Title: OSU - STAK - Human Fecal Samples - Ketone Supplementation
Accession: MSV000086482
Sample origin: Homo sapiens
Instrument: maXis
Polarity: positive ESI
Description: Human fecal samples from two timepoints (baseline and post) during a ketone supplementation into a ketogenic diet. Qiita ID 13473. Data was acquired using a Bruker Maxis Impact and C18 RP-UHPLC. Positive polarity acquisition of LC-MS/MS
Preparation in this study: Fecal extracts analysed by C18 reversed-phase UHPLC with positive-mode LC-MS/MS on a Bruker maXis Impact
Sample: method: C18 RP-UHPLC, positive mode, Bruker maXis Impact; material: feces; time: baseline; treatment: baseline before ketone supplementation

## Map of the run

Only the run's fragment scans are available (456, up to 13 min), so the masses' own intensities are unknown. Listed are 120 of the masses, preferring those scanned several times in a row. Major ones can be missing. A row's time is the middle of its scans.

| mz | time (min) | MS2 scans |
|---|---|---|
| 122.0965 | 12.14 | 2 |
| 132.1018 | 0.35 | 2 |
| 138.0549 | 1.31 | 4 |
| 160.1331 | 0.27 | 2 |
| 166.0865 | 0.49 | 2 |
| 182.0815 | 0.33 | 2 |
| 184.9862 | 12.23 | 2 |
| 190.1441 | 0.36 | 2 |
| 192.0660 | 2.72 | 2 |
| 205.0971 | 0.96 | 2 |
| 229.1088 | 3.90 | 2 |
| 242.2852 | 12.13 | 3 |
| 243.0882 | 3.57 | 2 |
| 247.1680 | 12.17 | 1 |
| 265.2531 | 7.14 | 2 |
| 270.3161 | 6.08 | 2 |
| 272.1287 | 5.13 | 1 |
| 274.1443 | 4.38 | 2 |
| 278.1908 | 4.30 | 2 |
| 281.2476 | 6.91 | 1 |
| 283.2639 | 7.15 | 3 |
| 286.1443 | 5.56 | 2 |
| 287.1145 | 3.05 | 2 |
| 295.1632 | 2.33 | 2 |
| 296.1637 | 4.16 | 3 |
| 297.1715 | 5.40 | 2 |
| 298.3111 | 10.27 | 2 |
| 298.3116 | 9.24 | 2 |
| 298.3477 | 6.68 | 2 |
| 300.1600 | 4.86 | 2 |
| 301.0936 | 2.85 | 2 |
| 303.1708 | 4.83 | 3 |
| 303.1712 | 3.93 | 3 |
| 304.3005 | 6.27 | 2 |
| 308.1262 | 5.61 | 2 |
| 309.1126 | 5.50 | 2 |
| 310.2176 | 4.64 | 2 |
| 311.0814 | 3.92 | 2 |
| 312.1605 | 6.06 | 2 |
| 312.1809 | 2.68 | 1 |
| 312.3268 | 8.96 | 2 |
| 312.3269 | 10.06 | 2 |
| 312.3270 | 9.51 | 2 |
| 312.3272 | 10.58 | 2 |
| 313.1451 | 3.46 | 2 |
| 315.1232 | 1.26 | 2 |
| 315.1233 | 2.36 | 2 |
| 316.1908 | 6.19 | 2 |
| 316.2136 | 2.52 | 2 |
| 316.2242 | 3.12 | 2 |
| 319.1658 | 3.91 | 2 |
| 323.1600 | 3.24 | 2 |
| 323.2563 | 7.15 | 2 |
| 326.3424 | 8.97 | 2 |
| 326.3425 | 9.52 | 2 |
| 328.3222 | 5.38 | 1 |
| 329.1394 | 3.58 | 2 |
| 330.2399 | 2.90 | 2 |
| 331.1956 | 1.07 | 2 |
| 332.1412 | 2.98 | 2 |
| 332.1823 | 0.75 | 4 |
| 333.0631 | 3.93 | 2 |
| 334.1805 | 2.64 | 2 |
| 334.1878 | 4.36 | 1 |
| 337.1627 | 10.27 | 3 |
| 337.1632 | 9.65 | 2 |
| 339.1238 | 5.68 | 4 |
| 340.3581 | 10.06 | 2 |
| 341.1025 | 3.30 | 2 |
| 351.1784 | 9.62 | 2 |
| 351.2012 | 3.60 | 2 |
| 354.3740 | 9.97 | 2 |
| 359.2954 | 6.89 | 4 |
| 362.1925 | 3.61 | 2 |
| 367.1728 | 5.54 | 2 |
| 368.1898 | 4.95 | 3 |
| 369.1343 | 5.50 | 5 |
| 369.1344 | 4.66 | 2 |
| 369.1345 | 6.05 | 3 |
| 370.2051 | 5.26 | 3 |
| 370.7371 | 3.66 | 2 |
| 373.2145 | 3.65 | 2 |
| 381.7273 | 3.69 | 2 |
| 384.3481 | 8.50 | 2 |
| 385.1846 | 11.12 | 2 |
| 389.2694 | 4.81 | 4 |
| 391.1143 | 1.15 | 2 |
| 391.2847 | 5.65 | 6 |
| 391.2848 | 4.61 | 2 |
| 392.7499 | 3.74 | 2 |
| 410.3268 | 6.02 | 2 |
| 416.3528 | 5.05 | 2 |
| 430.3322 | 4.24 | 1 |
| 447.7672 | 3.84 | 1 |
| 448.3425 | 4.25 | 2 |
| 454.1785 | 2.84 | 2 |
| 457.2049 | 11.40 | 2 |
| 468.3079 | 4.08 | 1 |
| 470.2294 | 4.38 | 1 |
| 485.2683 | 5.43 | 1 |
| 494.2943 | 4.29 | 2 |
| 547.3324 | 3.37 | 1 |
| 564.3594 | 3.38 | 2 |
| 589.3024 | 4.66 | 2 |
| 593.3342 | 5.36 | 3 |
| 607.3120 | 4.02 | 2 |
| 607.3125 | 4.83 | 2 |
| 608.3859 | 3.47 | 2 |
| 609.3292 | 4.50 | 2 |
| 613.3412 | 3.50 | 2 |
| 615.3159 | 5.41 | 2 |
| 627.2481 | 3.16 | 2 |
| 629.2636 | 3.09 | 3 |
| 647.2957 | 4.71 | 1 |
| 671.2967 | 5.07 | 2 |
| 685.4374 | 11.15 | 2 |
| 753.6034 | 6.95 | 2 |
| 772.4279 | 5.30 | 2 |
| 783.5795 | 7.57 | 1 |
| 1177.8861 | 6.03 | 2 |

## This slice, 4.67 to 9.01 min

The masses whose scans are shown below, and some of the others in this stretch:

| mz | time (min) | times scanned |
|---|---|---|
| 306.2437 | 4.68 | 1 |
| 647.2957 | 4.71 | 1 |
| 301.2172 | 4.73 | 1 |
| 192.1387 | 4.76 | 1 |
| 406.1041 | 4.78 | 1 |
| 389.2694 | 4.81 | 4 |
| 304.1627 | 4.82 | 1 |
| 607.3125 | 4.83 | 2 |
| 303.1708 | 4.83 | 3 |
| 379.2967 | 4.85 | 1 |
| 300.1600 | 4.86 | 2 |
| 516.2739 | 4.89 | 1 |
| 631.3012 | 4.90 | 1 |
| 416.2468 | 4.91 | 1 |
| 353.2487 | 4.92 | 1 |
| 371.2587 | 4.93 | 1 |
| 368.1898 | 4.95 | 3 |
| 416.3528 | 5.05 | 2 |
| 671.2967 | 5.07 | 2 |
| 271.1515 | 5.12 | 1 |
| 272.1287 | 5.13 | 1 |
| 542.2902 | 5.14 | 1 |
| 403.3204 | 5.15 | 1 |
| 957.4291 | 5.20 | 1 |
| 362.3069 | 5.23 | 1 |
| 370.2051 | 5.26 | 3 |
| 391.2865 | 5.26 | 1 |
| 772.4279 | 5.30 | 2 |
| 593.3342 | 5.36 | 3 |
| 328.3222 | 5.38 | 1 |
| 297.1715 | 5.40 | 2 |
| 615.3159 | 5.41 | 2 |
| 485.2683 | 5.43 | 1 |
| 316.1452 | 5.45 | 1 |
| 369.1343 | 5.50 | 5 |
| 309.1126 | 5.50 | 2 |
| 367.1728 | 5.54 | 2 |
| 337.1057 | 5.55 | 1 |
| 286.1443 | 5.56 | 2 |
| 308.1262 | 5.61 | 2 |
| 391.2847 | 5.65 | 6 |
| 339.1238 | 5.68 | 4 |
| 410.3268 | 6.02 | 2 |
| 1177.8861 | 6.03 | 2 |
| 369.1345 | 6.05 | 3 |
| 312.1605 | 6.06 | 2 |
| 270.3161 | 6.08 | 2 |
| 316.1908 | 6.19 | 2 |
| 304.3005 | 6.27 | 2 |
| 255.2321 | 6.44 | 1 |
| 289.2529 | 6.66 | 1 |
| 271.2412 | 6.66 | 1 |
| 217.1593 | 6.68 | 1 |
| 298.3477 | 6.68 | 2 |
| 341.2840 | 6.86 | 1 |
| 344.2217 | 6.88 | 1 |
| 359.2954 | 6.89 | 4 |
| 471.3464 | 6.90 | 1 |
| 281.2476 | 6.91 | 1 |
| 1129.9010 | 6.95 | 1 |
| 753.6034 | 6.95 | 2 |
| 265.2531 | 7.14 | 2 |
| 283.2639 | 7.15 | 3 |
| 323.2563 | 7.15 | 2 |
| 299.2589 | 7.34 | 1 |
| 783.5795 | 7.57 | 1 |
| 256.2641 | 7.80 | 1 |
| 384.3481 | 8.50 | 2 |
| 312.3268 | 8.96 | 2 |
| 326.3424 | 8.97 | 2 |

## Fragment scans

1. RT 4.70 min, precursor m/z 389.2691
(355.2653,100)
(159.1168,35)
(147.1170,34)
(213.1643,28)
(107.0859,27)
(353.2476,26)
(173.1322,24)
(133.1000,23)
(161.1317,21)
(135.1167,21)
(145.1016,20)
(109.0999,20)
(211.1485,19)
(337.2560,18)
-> The ion is C24H37O4+.
Peak assignments:
- 107.0859 C8H11+
- 135.1167 C10H15+
- 145.1016 C11H13+
- 147.1170 C11H15+
- 159.1168 C12H15+
- 161.1317 C12H17+
- 173.1322 C13H17+
- 211.1485 C16H19+
- 213.1643 C16H21+
- 353.2476 C24H33O2+

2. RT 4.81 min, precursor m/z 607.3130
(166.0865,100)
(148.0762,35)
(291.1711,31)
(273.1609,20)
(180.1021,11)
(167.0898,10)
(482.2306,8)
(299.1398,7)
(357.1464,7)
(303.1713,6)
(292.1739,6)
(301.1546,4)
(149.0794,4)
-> C33H43N4O7+; most likely C33H42N4O7 as [M+H]+. No structure assigned.
Peak assignments:
- 148.0762 C9H10NO+
- 166.0865 C9H12NO2+
- 180.1021 C10H14NO2+
- 273.1609 C16H21N2O2+
- 291.1711 C16H23N2O3+
- 299.1398 C17H19N2O3+
- 301.1546 C17H21N2O3+
- 303.1713 C17H23N2O3+

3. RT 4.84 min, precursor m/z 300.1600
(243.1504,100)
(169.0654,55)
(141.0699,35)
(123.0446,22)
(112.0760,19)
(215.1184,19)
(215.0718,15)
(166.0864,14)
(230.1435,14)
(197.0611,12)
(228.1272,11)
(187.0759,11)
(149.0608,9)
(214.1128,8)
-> Ion formula probably C18H22NO3+.

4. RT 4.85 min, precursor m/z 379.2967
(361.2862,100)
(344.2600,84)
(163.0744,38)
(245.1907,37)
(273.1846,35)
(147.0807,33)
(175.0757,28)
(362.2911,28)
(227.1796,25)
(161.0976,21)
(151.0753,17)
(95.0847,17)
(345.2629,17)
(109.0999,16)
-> C22H39N2O3+; most likely C22H38N2O3 as [M+H]+. No structure assigned.
Peak assignments:
- 95.0847 C7H11+
- 147.0807 C10H11O+
- 151.0753 C9H11O2+
- 163.0744 C10H11O2+
- 175.0757 C11H11O2+
- 245.1907 C17H25O+
- 344.2600 C22H34NO2+
- 361.2862 C22H37N2O2+

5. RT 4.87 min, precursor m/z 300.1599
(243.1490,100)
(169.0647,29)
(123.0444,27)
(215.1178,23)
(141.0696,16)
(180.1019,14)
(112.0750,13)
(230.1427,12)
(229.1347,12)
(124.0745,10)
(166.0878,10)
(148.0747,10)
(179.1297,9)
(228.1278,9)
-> Ion formula probably C18H22NO3+. Some main peaks are unassigned, so the spectrum may be mixed.

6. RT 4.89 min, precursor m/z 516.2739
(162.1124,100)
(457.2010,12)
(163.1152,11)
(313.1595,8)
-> Precursor loses C3H9N to 457.2010. By mass alone: 162.1124 C7H16NO3+. Ranked ion formulas (unconfirmed): C24H42N3O7S+ 0.14. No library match.

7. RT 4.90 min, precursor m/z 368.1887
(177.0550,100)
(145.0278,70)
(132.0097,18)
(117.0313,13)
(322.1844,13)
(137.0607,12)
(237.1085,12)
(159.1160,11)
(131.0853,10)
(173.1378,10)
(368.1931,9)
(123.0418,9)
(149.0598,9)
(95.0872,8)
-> C19H30NO4S+; most likely C19H29NO4S as [M+H]+. No structure assigned. A better scan would help confirm this.
Peak assignments:
- 131.0853 C10H11+
- 137.0607 C8H9O2+
- 145.0278 C9H5O2+
- 149.0598 C9H9O2+
- 159.1160 C12H15+
- 177.0550 C10H9O3+
- 322.1844 C18H28NO2S+
- 368.1931 C19H30NO4S+ (precursor)

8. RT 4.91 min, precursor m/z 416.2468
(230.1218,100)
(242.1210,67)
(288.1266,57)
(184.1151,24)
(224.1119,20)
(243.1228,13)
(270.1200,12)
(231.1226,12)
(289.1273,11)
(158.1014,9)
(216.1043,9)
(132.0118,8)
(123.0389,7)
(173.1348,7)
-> Ranked ion formulas (unconfirmed): C21H38NO5S+ 0.52. The first would be C21H37NO5S as [M+H]+. Under C21H38NO5S+: fragments: 288.1266 C13H22NO4S+, 242.1210 C12H20NO2S+, 230.1218 C11H20NO2S+, 216.1043 C10H18NO2S+, 184.1151 C10H18NS+, 132.0118 C4H6NO2S+. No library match.

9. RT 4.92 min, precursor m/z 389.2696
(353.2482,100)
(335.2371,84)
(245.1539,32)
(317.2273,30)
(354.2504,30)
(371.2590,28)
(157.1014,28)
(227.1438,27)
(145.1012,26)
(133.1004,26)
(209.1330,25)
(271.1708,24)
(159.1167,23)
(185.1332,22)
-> [M+H-H2O]+ of C24H38O5, probably 7-Ketodeoxycholic acid, CC(CCC(=O)O)C1CCC2C3C(=O)CC4CC(O)CCC4(C)C3CC(O)C12C. Class: Steroids and steroid derivatives.
Possible structures (probability):
- 74% 7-Ketodeoxycholic acid, CC(CCC(=O)O)C1CCC2C3C(=O)CC4CC(O)CCC4(C)C3CC(O)C12C as [M+H-H2O]+
- 4% 9(11),(5beta)-Cholenic acid-3alpha-ol-12-one, CC(CCC(=O)O)C1CCC2C3CCC4CC(O)CCC4(C)C3=CC(=O)C12C as [M+H]+
- 22% other
Peak assignments:
- 133.1004 C10H13+
- 145.1012 C11H13+
- 157.1014 C12H13+
- 159.1167 C12H15+
- 185.1332 C14H17+
- 209.1330 C16H17+
- 227.1438 C16H19O+
- 245.1539 C16H21O2+
- 317.2273 C24H29+
- 335.2371 C24H31O+
- 353.2482 C24H33O2+
- 371.2590 C24H35O3+

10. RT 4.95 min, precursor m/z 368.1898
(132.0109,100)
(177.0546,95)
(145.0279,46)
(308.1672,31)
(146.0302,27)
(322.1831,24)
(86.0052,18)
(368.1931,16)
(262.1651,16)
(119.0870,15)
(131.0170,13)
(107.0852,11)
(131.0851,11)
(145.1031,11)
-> C19H30NO4S+; most likely C19H29NO4S as [M+H]+. No structure assigned.
Peak assignments:
- 86.0052 C3H4NS+
- 107.0852 C8H11+
- 131.0170 C5H7O2S+
- 131.0851 C10H11+
- 132.0109 C4H6NO2S+
- 145.0279 C9H5O2+
- 177.0546 C10H9O3+
- 308.1672 C17H26NO2S+
- 322.1831 C18H28NO2S+
- 368.1931 C19H30NO4S+ (precursor)

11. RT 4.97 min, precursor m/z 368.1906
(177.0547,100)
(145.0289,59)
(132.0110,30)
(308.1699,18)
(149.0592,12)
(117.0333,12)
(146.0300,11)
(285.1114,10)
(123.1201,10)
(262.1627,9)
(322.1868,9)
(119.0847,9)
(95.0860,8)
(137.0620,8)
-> C19H30NO4S+; most likely C19H29NO4S as [M+H]+. No structure assigned.
Peak assignments:
- 95.0860 C7H11+
- 117.0333 C8H5O+
- 119.0847 C9H11+
- 132.0110 C4H6NO2S+
- 145.0289 C9H5O2+
- 149.0592 C9H9O2+
- 177.0547 C10H9O3+
- 262.1627 C16H24NS+

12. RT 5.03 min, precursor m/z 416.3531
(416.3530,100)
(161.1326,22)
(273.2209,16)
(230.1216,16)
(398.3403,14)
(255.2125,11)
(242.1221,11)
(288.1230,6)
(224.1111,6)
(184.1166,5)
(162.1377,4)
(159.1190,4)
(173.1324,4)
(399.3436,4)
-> The ion is C27H46NO2+. A better scan would help confirm this.

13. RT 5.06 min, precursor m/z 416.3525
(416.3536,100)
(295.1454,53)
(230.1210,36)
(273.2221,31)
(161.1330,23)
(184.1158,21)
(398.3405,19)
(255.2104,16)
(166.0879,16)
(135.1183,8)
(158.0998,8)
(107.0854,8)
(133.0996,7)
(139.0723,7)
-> The ion is C27H46NO2+.

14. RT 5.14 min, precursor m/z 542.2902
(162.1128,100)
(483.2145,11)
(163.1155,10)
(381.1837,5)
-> Precursor loses C3H9N to 483.2145. By mass alone: 162.1128 C7H16NO3+. Ranked ion formulas (unconfirmed): C26H44N3O7S+ 0.16. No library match.

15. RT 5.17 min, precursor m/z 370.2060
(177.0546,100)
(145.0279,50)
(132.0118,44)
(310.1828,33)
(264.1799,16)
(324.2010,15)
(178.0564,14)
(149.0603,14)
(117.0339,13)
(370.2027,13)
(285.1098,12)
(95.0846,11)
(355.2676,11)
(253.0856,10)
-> C19H32NO4S+; most likely C19H31NO4S as [M+H]+. No structure assigned. A better scan would help confirm this.
Peak assignments:
- 95.0846 C7H11+
- 117.0339 C8H5O+
- 132.0118 C4H6NO2S+
- 145.0279 C9H5O2+
- 149.0603 C9H9O2+
- 177.0546 C10H9O3+
- 310.1828 C17H28NO2S+
- 370.2027 C19H32NO4S+ (precursor)

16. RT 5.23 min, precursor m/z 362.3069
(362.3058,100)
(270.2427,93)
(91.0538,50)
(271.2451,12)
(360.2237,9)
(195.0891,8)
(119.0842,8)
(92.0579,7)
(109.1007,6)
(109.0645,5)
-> Tentatively C[N+](C)(CCCCCCCCCCCCCC(=O)O)Cc1ccccc1 or a related isomer (C23H40NO2, [M]+).
Peak assignments:
- 91.0538 C7H7+
- 109.0645 C7H9O+
- 109.1007 C8H13+
- 270.2427 C16H32NO2+
- 362.3058 C23H40NO2+ (precursor)

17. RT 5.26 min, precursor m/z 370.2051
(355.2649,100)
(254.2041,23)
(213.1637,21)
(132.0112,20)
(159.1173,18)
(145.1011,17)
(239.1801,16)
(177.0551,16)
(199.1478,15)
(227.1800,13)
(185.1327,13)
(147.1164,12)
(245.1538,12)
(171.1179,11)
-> C19H32NO4S+; most likely C19H31NO4S as [M+H]+. No structure assigned. A better scan would help confirm this.
Peak assignments:
- 132.0112 C4H6NO2S+
- 145.1011 C11H13+
- 147.1164 C11H15+
- 159.1173 C12H15+
- 177.0551 C10H9O3+
- 185.1327 C14H17+
- 199.1478 C15H19+
- 213.1637 C16H21+
- 227.1800 C17H23+
- 239.1801 C18H23+
- 245.1538 C16H21O2+

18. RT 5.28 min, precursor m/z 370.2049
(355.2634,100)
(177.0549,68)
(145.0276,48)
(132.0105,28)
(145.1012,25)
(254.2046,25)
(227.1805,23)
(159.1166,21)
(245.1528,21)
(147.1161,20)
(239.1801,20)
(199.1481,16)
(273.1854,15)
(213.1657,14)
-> C19H32NO4S+; most likely C19H31NO4S as [M+H]+. No structure assigned. A better scan would help confirm this.
Peak assignments:
- 132.0105 C4H6NO2S+
- 145.0276 C9H5O2+
- 145.1012 C11H13+
- 147.1161 C11H15+
- 159.1166 C12H15+
- 177.0549 C10H9O3+
- 199.1481 C15H19+
- 227.1805 C17H23+
- 239.1801 C18H23+
- 245.1528 C16H21O2+
- 273.1854 C18H25O2+

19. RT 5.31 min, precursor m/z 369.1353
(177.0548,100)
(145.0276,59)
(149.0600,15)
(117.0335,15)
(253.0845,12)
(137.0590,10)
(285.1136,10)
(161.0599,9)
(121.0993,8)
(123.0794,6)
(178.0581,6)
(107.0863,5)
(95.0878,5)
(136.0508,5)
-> [M+H]+ of C21H20O6, probably curcumin, COc1cc(C=CC(=O)CC(=O)C=Cc2ccc(O)c(OC)c2)ccc1O. A better scan would help confirm this.
Possible structures for C21H20O6 [M+H]+ (probability):
- 73% curcumin, COc1cc(C=CC(=O)CC(=O)C=Cc2ccc(O)c(OC)c2)ccc1O
- 27% other
Peak assignments:
- 107.0863 C8H11+
- 117.0335 C8H5O+
- 137.0590 C8H9O2+
- 145.0276 C9H5O2+
- 149.0600 C9H9O2+ (piece *C=Cc1ccc(O)c(OC)c1)
- 161.0599 C10H9O2+
- 177.0548 C10H9O3+ feruloyl acylium

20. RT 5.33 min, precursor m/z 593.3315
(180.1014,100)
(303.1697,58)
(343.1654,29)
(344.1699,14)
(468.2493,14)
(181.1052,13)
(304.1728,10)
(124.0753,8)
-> [M+H]+ of C33H44N4O6; best candidate, uncertain: Urobilinogen, CCC1=C(C)C(Cc2[nH]c(Cc3[nH]c(CC4NC(=O)C(C)=C4CC)c(C)c3CCC(=O)O)c(CCC(=O)O)c2C)NC1=O.
Possible structures for C33H44N4O6 [M+H]+ (probability):
- 65% Urobilinogen, CCC1=C(C)C(Cc2[nH]c(Cc3[nH]c(CC4NC(=O)C(C)=C4CC)c(C)c3CCC(=O)O)c(CCC(=O)O)c2C)NC1=O
- 6% CCC1=C(C)C(Cc2[nH]c(Cc3[nH]c(CC4NC(=O)C(CC)=C4C)c(C)c3CCC(=O)O)c(CCC(=O)O)c2C)NC1=O
- 29% other
Peak assignments:
- 124.0753 C7H10NO+
- 180.1014 C10H14NO2+
- 303.1697 C17H23N2O3+
- 343.1654 C19H23N2O4+
- 468.2493 C26H34N3O5+

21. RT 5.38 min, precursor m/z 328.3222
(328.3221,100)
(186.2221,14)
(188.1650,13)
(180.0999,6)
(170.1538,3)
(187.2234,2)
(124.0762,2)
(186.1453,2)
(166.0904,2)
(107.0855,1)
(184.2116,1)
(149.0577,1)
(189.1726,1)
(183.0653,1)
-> Ion formula probably C20H42NO2+. A better scan would help confirm this.
Peak assignments:
- 107.0855 C8H11+
- 170.1538 C10H20NO+
- 186.2221 C12H28N+
- 188.1650 C10H22NO2+
- 328.3221 C20H42NO2+ (precursor)

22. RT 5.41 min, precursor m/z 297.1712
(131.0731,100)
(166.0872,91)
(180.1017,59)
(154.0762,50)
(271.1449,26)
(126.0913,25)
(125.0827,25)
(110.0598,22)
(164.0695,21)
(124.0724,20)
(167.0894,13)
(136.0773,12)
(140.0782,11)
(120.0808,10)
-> By mass alone: 126.0913 C7H12NO+, 120.0808 C8H10N+. No confident formula. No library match.

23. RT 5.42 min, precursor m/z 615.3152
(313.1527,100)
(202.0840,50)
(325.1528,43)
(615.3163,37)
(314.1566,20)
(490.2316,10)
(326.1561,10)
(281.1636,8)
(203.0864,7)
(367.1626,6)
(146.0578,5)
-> Appears at about the same time as scan 20, and the two masses fit one molecule, C33H44N4O6, as [M+H]+ there and [M+Na]+ here. [M+Na]+ of C33H44N4O6; best candidate, uncertain: Urobilinogen, CCC1=C(C)C(Cc2[nH]c(Cc3[nH]c(CC4NC(=O)C(C)=C4CC)c(C)c3CCC(=O)O)c(CCC(=O)O)c2C)NC1=O.
Possible structures for C33H44N4O6 [M+Na]+ (probability):
- 54% Urobilinogen, CCC1=C(C)C(Cc2[nH]c(Cc3[nH]c(CC4NC(=O)C(C)=C4CC)c(C)c3CCC(=O)O)c(CCC(=O)O)c2C)NC1=O
- 16% CCC1=C(C)C(Cc2[nH]c(Cc3[nH]c(CC4NC(=O)C(CC)=C4C)c(C)c3CCC(=O)O)c(CCC(=O)O)c2C)NC1=O
- 30% other
Peak assignments:
- 146.0578 C7H9NNaO+
- 202.0840 C10H13NNaO2+
- 313.1527 C16H22N2NaO3+
- 325.1528 C17H22N2NaO3+
- 615.3163 C33H44N4NaO6+ (precursor)

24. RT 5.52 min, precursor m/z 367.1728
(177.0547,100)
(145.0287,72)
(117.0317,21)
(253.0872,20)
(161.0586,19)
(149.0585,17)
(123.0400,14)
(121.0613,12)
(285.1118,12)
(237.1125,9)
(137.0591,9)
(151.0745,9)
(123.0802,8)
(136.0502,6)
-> No confident formula. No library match.

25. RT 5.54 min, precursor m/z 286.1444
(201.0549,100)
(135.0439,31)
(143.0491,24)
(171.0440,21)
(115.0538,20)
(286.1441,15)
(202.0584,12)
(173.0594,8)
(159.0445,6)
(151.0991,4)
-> [M+H]+ of Piperine (C17H19NO3); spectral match. O=C(C=CC=Cc1ccc2c(c1)OCO2)N1CCCCC1.
Peak assignments:
- 115.0538 C9H7+
- 135.0439 C8H7O2+
- 143.0491 C10H7O+
- 159.0445 C10H7O2+
- 171.0440 C11H7O2+
- 173.0594 C11H9O2+ (piece *C=CC=Cc1ccc2c(c1)OCO2)
- 201.0549 C12H9O3+ (piece *C(=O)C=CC=Cc1ccc2c(c1)OCO2)
- 286.1441 C17H20NO3+ (precursor)

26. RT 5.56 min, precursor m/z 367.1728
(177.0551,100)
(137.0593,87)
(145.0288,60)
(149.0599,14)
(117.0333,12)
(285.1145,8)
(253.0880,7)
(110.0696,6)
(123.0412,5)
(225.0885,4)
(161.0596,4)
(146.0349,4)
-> Ranked ion formulas (unconfirmed): C17H28NaO7+ 0.11. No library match.

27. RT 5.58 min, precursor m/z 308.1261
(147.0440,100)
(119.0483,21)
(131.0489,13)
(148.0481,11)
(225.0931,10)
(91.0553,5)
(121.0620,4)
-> Appears at about the same time as scan 25, and the two masses fit one molecule, C17H19NO3, as [M+H]+ there and [M+Na]+ here. [M+Na]+ of C17H19NO3, probably Piperine, O=C(C=CC=Cc1ccc2c(c1)OCO2)N1CCCCC1. This ion alone may not settle the call.
Peak assignments:
- 119.0483 C8H7O+
- 121.0620 C6H10NaO+
- 131.0489 C9H7O+
- 147.0440 C9H7O2+ (piece *C=Cc1ccc2c(c1)OCO2)

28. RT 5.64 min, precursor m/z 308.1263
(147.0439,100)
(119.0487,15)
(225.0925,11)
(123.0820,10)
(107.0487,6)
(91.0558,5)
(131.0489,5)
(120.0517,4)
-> Comes out with scan 25, and together they fit one molecule, C17H19NO3, as [M+H]+ there and [M+Na]+ here. [M+Na]+ of C17H19NO3, probably Piperine, O=C(C=CC=Cc1ccc2c(c1)OCO2)N1CCCCC1. This ion alone may not settle the call.
Peak assignments:
- 107.0487 C7H7O+
- 119.0487 C8H7O+
- 131.0489 C9H7O+
- 147.0439 C9H7O2+ (piece *C=Cc1ccc2c(c1)OCO2)

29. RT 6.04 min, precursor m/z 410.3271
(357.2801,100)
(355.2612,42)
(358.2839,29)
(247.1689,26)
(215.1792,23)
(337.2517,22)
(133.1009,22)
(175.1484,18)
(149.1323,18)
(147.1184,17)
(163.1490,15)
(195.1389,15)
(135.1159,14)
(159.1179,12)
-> Likely Deoxycholic acid, CC(CCC(=O)O)C1CCC2C3CCC4CC(O)CCC4(C)C3CC(O)C12C or a close isomer (C24H40O4, [M+NH4]+).
Possible structures for C24H40O4 [M+NH4]+ (probability):
- 15% Deoxycholic acid, CC(CCC(=O)O)C1CCC2C3CCC4CC(O)CCC4(C)C3CC(O)C12C
- 11% Hyodeoxycholic acid, CC(CCC(=O)O)C1CCC2C3CC(O)C4CC(O)CCC4(C)C3CCC12C
- 7% ChenoDeoxyCholic acid, CC(CCC(=O)O)C1CCC2C3C(O)CC4CC(O)CCC4(C)C3CCC12C
- 6% CC1CCC2(C)C(C1)CC(O)C1C3CCC(C(C)CCC(=O)O)C3C(O)CC12
- 4% CC(CCC(=O)O)C1CCC2C3CCC4CC(O)CCC4(C)C3C(O)CC12C
- 57% other
Peak assignments:
- 133.1009 C10H13+
- 135.1159 C10H15+
- 149.1323 C11H17+
- 163.1490 C12H19+
- 175.1484 C13H19+
- 195.1389 C12H19O2+
- 215.1792 C16H23+
- 357.2801 C24H37O2+

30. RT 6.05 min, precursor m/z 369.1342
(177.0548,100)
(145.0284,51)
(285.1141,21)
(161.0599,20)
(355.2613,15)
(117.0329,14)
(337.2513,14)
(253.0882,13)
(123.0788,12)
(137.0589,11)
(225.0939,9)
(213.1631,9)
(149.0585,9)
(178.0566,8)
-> No confident formula. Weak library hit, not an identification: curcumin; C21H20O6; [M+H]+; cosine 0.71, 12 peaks.

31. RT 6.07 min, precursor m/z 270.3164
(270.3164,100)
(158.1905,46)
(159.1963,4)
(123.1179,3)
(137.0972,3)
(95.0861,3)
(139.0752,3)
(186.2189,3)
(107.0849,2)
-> [M]+ of C18H40N; best candidate, uncertain: Dimethyldioctylammonium, CCCCCCCC[N+](C)(C)CCCCCCCC. A better scan would help confirm this.
Possible structures for C18H40N [M]+ (probability):
- 57% Dimethyldioctylammonium, CCCCCCCC[N+](C)(C)CCCCCCCC
- 43% other
Peak assignments:
- 158.1905 C10H24N+
- 270.3164 C18H40N+ (precursor)

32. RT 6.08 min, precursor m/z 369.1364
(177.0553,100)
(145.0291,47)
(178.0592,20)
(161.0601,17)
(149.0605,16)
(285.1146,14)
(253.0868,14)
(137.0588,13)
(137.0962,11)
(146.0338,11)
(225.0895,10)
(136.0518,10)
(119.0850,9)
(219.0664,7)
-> By mass alone: 137.0962 C9H13O+, 119.0850 C9H11+. No confident formula. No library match.

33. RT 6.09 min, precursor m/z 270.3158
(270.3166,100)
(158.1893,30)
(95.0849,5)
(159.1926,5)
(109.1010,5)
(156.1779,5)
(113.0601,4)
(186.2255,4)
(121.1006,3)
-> The ion is C18H40N+.

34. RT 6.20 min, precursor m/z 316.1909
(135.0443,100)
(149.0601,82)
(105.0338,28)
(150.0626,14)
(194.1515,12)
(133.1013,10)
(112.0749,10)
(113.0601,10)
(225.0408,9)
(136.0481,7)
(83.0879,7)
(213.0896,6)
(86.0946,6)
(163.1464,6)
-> [M+H]+ of C19H25NO3, probably piperettine, O=C(CCCCC=Cc1ccc2c(c1)OCO2)N1CCCCC1. Class: Benzodioxoles.
Possible structures for C19H25NO3 [M+H]+ (probability):
- 73% piperettine, O=C(CCCCC=Cc1ccc2c(c1)OCO2)N1CCCCC1
- 27% other
Peak assignments:
- 105.0338 C7H5O+
- 112.0749 C6H10NO+ (piece *C(=O)N1CCCCC1)
- 113.0601 C6H9O2+
- 133.1013 C10H13+
- 135.0443 C8H7O2+
- 149.0601 C9H9O2+ (piece *C=Cc1ccc2c(c1)OCO2)

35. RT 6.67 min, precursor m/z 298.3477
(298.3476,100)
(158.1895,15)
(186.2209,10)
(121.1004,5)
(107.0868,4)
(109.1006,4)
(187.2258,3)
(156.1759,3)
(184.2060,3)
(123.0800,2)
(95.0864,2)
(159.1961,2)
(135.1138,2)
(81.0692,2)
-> Ion formula probably C20H44N+. A better scan would help confirm this.

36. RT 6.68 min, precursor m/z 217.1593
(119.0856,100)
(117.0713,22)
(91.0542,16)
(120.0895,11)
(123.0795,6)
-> [M+H]+ of C15H20O, probably ar-Turmerone, CC(C)=CC(=O)CC(C)c1ccc(C)cc1. Class: Prenol lipids.
Possible structures for C15H20O [M+H]+ (probability):
- 79% ar-Turmerone, CC(C)=CC(=O)CC(C)c1ccc(C)cc1
- 21% other
Peak assignments:
- 91.0542 C7H7+ benzyl/tropylium
- 119.0856 C9H11+ (piece *C(C)c1ccc(C)cc1)
- 123.0795 C8H11O+

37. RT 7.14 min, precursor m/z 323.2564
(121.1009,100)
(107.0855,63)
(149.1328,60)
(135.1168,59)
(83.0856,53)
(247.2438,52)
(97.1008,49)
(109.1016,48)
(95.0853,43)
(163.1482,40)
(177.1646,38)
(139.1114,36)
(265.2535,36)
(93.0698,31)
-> Ion formula probably C18H36NaO3+.
Possible structures for C18H36O3 [M+Na]+ (probability):
- 24% 18-hydroxyoctadecanoic acid, O=C(O)CCCCCCCCCCCCCCCCCO
- 11% 10(S)-Hydroxyoctadecanoic acid, CCCCCCCCC(O)CCCCCCCCC(=O)O
- 4% 9-hydroxy-octadecanoate, CCCCCCCCCC(O)CCCCCCCC(=O)O
- 4% 11-Hydroxystearic acid, CCCCCCCC(O)CCCCCCCCCC(=O)O
- 57% other
Peak assignments:
- 83.0856 C6H11+
- 93.0698 C7H9+
- 95.0853 C7H11+
- 97.1008 C7H13+
- 107.0855 C8H11+
- 109.1016 C8H13+
- 121.1009 C9H13+
- 135.1168 C10H15+
- 139.1114 C9H15O+
- 149.1328 C11H17+
- 163.1482 C12H19+
- 177.1646 C13H21+
- 265.2535 C18H33O+

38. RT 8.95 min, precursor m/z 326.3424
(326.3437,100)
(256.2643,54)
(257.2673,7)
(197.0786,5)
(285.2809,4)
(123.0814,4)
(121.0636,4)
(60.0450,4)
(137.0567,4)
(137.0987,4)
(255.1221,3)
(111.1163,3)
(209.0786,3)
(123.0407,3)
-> Tentatively amylamine-C16:0, CCCCCCCCCCCCCCCC(=O)NCCCCC or a related isomer (C21H43NO, [M+H]+). A better scan would help confirm this.
Peak assignments:
- 60.0450 C2H6NO+
- 111.1163 C8H15+
- 256.2643 C16H34NO+
- 326.3437 C21H44NO+ (precursor)

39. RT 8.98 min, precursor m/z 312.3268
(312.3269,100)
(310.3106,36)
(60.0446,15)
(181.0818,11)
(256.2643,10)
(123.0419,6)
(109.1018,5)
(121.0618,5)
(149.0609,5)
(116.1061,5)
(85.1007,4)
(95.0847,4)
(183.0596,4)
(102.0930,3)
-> C20H42NO+; most likely C20H41NO as [M+H]+. No structure assigned.

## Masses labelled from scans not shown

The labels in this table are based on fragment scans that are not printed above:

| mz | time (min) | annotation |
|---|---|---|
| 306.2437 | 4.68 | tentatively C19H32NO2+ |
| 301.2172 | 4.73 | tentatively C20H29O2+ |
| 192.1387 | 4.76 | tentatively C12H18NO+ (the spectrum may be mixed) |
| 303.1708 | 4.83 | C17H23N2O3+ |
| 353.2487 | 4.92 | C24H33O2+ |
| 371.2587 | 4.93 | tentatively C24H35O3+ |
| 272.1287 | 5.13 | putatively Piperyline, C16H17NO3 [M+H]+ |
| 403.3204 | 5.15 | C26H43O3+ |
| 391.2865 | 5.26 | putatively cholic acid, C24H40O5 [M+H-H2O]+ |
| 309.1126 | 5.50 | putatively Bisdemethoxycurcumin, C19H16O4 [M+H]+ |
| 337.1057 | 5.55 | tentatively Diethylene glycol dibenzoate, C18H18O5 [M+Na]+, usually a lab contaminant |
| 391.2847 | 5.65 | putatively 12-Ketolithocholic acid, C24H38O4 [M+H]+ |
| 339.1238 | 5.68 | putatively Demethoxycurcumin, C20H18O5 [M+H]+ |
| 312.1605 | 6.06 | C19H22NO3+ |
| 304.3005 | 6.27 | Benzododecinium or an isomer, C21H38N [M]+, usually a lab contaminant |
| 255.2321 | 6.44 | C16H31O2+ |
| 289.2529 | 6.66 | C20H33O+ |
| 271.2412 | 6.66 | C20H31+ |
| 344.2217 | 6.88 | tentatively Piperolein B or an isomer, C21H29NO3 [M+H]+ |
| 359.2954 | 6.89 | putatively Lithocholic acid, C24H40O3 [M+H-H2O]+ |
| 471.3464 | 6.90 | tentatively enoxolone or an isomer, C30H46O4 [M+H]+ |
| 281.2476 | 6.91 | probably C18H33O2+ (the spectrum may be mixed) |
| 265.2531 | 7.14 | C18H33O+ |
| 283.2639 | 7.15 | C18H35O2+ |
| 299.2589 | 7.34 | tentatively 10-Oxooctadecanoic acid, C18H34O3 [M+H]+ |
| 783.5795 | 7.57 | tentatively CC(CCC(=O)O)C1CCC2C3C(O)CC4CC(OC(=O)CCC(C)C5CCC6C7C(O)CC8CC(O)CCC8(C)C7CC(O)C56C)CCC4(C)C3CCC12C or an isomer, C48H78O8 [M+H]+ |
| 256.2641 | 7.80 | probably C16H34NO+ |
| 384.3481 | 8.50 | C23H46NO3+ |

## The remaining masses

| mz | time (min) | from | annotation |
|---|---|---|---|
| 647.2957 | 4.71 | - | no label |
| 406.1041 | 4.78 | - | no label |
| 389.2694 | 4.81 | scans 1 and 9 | likely 7-Ketodeoxycholic acid, C24H38O5 [M+H-H2O]+ |
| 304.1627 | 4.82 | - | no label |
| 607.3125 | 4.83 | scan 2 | probably C33H42N4O7 [M+H]+ |
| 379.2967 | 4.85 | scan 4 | probably C22H38N2O3 [M+H]+ |
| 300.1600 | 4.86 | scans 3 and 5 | tentatively C18H22NO3+ |
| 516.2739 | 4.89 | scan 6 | no label |
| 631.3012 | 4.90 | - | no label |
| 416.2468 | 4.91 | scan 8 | no label |
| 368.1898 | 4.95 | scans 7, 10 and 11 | probably C19H29NO4S [M+H]+ |
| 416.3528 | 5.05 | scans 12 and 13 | probably C27H46NO2+ |
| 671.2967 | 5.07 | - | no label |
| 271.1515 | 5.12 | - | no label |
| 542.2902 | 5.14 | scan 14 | no label |
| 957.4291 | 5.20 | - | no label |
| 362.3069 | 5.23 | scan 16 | tentatively C[N+](C)(CCCCCCCCCCCCCC(=O)O)Cc1ccccc1 or an isomer, C23H40NO2 [M]+ |
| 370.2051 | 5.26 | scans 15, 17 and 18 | probably C19H31NO4S [M+H]+ |
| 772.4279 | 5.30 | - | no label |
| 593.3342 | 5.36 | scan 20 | tentatively Urobilinogen, C33H44N4O6 [M+H]+ |
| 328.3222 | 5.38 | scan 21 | tentatively C20H42NO2+ |
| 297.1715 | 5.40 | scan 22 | no label |
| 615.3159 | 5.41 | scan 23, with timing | probably [M+Na]+ of the molecule that gives 593.3342 (tentatively Urobilinogen) |
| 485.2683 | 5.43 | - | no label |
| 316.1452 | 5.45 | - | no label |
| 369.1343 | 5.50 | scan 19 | likely curcumin, C21H20O6 [M+H]+ |
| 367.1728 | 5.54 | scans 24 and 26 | no label |
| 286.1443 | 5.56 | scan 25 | putatively Piperine, C17H19NO3 [M+H]+ |
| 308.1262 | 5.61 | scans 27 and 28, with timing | probably [M+Na]+ of the molecule that gives 286.1443 (putatively Piperine) |
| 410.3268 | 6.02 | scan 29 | likely Deoxycholic acid or an isomer, C24H40O4 [M+NH4]+ |
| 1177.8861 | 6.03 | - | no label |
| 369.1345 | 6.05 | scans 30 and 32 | no label |
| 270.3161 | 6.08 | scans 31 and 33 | tentatively Dimethyldioctylammonium, C18H40N [M]+, usually a lab contaminant |
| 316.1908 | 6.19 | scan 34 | likely piperettine, C19H25NO3 [M+H]+ |
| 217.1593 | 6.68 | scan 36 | likely ar-Turmerone, C15H20O [M+H]+ |
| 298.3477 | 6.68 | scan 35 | tentatively C20H44N+ |
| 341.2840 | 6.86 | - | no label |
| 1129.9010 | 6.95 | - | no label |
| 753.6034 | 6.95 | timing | probably [2M+H]+ of the molecule that gives 359.2954 (putatively Lithocholic acid) |
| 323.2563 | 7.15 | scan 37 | tentatively C18H36NaO3+ |
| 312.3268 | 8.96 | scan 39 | probably C20H41NO [M+H]+ |
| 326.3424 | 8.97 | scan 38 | tentatively amylamine-C16:0 or an isomer, C21H43NO [M+H]+, usually a lab contaminant |

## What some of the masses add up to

- At 5.36 min, 2 masses probably come from one molecule, tentatively Urobilinogen (C33H44N4O6): 593.3342 [M+H]+ and 615.3159 [M+Na]+.
- At 5.56 min, 2 masses probably come from one molecule, putatively Piperine (C17H19NO3): 286.1443 [M+H]+ and 308.1262 [M+Na]+.
- At 6.89 min, 2 masses probably come from one molecule, putatively Lithocholic acid (C24H40O3): 359.2954 [M+H-H2O]+ and 753.6034 [2M+H]+.